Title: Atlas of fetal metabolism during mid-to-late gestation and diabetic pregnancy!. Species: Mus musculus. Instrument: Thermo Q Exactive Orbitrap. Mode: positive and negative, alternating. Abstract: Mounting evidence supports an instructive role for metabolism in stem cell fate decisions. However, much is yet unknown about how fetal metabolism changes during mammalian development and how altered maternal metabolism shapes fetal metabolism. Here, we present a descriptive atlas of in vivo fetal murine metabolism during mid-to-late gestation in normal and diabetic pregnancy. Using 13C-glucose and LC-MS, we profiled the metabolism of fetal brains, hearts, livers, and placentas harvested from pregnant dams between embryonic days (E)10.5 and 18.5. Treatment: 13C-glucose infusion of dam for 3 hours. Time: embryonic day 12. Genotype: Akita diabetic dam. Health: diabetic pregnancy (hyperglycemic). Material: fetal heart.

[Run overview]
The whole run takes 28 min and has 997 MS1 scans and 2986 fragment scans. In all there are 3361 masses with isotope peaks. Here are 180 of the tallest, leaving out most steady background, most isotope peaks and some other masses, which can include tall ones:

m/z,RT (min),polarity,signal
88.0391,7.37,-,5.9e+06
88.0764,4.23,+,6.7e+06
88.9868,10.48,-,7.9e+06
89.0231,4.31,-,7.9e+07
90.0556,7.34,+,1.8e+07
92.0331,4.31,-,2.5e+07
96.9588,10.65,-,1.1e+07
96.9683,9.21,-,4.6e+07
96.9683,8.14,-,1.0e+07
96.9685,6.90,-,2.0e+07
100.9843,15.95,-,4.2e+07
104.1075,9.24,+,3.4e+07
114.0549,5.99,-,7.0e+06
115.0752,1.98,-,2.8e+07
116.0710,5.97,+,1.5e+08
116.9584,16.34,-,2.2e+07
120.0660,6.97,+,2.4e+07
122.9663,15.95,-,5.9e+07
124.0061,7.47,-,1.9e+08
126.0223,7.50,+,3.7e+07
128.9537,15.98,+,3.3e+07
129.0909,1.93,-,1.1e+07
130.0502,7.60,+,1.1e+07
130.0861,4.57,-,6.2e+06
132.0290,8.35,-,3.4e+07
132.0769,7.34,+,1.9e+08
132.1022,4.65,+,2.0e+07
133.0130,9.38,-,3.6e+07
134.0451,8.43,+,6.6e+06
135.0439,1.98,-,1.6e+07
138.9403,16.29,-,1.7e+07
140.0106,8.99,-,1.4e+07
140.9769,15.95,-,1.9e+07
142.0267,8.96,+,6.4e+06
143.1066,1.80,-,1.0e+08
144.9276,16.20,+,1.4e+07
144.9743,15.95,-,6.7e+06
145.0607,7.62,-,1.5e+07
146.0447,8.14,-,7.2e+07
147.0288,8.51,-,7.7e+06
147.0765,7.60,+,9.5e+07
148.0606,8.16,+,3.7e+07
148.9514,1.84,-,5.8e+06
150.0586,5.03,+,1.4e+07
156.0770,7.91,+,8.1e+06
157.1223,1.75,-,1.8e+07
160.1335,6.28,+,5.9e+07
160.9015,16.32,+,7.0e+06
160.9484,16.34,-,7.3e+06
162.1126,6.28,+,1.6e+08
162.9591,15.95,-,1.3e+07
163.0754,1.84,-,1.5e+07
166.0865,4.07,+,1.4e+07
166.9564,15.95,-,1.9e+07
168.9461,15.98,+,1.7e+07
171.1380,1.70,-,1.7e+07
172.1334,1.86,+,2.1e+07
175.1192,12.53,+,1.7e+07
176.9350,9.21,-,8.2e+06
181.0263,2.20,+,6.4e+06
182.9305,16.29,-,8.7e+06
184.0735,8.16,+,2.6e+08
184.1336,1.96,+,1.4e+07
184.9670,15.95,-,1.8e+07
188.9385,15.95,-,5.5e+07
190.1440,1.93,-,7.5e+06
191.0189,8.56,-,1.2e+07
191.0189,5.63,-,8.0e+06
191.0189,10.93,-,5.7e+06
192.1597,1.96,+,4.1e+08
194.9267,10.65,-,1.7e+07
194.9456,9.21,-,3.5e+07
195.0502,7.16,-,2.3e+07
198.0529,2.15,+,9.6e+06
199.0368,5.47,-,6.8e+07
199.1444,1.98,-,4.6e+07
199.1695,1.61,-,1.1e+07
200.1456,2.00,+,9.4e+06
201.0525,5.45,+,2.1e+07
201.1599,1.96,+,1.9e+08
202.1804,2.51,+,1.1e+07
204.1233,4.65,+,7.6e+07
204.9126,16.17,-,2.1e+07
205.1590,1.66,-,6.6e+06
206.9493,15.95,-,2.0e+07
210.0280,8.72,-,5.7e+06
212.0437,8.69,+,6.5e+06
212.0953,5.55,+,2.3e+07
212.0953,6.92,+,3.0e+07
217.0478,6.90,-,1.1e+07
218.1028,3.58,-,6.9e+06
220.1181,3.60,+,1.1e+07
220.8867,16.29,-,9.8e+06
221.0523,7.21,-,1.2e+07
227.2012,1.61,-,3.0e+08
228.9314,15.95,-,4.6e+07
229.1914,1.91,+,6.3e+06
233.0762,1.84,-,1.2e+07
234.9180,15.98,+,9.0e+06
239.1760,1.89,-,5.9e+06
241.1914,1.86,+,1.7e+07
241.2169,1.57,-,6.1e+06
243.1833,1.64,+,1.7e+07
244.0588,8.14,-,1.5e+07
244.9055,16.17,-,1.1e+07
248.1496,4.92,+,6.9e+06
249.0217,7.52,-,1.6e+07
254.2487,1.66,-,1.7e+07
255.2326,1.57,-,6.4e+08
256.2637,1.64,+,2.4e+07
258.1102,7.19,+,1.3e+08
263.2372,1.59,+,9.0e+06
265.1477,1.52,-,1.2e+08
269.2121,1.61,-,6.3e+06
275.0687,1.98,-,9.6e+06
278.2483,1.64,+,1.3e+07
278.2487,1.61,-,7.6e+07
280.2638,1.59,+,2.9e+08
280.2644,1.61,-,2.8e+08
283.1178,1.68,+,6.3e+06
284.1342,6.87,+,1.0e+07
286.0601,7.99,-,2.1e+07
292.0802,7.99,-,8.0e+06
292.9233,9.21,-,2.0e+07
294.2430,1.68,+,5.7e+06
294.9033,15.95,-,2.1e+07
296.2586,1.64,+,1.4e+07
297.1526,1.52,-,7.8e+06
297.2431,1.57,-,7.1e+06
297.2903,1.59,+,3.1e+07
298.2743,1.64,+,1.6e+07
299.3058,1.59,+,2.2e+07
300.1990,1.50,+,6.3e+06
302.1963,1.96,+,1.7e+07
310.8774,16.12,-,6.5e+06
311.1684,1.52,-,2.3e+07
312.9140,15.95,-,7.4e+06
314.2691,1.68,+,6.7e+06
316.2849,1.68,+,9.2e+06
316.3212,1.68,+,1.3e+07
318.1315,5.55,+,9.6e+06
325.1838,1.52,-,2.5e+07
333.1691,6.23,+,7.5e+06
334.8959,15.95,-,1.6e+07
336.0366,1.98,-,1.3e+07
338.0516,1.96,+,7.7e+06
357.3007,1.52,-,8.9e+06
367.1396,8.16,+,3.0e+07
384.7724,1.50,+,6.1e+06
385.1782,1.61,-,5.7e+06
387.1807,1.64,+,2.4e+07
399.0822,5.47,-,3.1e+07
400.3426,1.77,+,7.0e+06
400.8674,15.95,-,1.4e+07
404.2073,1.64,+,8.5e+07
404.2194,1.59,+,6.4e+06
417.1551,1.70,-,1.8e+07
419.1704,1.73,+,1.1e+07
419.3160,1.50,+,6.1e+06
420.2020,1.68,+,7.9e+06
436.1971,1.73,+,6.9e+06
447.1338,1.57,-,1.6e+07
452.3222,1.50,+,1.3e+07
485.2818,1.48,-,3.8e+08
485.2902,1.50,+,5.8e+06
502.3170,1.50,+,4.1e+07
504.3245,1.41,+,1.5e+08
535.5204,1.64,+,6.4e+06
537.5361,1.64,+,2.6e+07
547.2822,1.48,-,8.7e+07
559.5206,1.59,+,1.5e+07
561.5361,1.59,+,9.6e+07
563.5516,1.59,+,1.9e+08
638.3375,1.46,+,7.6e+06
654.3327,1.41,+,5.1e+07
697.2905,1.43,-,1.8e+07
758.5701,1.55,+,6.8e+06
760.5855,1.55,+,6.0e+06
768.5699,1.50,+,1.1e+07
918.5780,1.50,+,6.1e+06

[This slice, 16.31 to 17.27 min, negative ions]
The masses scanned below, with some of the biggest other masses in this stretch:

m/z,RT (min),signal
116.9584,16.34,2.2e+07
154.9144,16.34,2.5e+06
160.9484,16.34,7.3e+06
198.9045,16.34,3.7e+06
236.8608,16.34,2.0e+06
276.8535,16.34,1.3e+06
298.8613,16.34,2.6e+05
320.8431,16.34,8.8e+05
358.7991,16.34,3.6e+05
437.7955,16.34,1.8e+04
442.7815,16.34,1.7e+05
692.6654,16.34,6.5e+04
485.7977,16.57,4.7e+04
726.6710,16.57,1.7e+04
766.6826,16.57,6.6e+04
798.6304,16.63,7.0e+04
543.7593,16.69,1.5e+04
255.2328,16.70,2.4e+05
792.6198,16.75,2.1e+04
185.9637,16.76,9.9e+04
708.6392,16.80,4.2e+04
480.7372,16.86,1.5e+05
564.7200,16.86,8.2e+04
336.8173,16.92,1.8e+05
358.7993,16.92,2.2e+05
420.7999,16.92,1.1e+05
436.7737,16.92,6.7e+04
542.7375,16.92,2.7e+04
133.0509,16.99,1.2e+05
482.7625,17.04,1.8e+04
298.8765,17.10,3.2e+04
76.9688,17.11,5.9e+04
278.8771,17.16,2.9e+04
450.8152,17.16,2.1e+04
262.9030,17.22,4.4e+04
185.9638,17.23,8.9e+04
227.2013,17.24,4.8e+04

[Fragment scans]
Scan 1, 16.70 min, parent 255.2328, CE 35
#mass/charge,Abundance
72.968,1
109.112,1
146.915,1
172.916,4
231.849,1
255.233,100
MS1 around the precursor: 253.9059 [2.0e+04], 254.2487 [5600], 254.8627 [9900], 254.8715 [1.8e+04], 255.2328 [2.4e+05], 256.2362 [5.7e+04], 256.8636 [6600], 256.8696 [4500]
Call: Ion formula probably C16H31O2-.

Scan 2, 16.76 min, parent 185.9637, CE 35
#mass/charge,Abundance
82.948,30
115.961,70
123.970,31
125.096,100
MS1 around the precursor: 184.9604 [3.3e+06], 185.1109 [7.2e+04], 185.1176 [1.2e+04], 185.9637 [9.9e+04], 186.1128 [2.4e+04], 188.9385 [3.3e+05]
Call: Likely inorganic or metal-containing ion. Estimated probability 0.65.

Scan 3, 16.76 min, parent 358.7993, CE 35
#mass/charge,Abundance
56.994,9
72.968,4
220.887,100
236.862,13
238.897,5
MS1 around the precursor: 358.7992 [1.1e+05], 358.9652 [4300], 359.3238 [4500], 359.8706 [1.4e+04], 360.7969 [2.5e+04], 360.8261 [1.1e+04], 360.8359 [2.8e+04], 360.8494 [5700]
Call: Likely inorganic or metal-containing ion. Estimated probability 0.80.

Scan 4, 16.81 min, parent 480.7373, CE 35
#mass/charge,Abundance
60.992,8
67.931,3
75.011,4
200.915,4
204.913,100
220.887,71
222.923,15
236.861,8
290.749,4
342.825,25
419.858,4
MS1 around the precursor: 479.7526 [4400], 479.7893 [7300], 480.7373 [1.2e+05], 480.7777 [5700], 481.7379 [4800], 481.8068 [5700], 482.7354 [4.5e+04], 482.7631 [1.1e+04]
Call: Likely inorganic or metal-containing ion. Estimated probability 0.80.

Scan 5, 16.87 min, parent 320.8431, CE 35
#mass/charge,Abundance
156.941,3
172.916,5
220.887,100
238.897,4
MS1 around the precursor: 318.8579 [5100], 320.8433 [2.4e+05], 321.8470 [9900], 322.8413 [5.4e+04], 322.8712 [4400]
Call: Likely inorganic or metal-containing ion. Estimated probability 0.80.

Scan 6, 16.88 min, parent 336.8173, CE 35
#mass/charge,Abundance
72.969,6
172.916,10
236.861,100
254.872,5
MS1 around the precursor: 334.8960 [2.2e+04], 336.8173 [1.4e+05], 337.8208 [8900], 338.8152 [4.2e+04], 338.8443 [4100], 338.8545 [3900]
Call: Likely inorganic or metal-containing ion. Estimated probability 0.80.

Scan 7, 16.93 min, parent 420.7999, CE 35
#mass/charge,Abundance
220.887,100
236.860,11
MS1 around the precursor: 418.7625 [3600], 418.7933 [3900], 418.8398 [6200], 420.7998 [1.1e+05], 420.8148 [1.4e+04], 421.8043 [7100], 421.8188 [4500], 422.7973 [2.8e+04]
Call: Likely inorganic or metal-containing ion. Estimated probability 0.80.

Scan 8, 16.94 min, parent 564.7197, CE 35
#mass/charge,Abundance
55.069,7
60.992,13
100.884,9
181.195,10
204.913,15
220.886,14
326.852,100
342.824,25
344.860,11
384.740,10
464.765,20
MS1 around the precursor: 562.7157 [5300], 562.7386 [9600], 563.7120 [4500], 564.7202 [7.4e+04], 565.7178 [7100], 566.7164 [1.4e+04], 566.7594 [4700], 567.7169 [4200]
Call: Likely inorganic or metal-containing ion. Estimated probability 0.80.

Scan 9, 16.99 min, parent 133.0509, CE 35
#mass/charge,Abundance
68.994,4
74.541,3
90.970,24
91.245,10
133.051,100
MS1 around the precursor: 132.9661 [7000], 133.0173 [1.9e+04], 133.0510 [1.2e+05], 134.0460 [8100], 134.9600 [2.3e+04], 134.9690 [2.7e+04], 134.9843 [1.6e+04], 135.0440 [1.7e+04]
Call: Ion formula probably C5H9O4-. A better scan would help confirm this.

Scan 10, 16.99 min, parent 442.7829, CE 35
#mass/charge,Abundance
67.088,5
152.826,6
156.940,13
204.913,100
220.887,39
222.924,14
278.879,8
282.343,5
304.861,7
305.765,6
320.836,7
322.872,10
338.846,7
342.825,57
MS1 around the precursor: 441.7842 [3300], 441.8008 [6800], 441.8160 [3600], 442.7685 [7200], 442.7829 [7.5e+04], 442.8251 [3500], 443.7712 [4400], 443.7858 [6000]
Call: Likely inorganic or metal-containing ion. Estimated probability 0.80.

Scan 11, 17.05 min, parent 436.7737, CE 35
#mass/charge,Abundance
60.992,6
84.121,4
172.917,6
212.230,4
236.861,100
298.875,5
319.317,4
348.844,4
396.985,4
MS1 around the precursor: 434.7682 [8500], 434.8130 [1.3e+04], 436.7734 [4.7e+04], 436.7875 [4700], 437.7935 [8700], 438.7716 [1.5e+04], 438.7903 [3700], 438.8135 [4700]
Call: Likely inorganic or metal-containing ion. Estimated probability 0.80.

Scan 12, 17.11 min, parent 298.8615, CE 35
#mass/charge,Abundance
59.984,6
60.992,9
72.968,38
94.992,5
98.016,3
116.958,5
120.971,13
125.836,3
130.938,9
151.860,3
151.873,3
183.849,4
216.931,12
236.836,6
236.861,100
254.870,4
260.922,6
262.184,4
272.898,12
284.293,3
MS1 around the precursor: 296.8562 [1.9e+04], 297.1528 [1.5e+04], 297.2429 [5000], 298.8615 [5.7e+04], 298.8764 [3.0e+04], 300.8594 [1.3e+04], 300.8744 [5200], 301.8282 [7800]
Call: Likely inorganic or metal-containing ion. Estimated probability 0.80.

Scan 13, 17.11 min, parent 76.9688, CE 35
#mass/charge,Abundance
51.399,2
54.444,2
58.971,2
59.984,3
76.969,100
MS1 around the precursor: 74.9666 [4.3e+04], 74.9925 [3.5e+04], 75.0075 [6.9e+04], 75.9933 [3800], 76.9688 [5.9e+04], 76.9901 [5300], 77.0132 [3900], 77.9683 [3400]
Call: Likely inorganic or metal-containing ion. A better scan would help confirm this. Estimated probability 0.74.

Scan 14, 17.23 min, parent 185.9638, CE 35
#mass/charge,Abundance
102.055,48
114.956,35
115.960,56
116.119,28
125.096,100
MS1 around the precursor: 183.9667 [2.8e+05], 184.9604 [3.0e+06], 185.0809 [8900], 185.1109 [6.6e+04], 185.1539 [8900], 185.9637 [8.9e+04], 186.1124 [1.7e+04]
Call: Likely inorganic or metal-containing ion. A better scan would help confirm this. Estimated probability 0.78.

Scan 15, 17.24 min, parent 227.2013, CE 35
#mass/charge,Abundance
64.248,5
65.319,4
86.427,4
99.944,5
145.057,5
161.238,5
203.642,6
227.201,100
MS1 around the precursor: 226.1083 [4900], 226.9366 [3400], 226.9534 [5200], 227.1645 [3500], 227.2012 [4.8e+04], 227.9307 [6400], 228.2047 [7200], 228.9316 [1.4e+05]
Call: Ion formula probably C14H27O2-. A better scan would help confirm this.

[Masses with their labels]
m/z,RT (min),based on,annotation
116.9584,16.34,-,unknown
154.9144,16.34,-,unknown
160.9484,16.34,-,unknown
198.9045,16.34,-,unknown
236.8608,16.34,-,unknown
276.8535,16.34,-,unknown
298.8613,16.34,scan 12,probably an inorganic or metal-containing ion
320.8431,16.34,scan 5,probably an inorganic or metal-containing ion
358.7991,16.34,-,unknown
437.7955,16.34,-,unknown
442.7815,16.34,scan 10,probably an inorganic or metal-containing ion
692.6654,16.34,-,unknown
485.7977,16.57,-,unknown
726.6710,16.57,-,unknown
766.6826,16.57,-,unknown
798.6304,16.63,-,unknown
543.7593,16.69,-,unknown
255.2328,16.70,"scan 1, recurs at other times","tentatively C16H31O2- (perhaps background, or a peak's tail)"
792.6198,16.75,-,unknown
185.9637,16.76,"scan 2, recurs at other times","probably an inorganic or metal-containing ion (perhaps background, or a peak's tail)"
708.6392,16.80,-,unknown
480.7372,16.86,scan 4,probably an inorganic or metal-containing ion
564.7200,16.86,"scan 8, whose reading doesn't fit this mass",unknown
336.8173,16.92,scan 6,probably an inorganic or metal-containing ion
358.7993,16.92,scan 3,probably an inorganic or metal-containing ion
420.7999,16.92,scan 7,probably an inorganic or metal-containing ion
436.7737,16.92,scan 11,probably an inorganic or metal-containing ion
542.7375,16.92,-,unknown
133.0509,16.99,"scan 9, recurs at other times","tentatively C5H9O4- (perhaps background, or a peak's tail)"
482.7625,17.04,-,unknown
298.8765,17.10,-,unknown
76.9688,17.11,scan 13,probably an inorganic or metal-containing ion
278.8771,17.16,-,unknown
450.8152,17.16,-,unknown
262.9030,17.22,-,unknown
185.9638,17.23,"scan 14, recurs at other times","probably an inorganic or metal-containing ion (perhaps background, or a peak's tail)"
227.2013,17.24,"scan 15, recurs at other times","tentatively C14H27O2- (perhaps background, or a peak's tail)"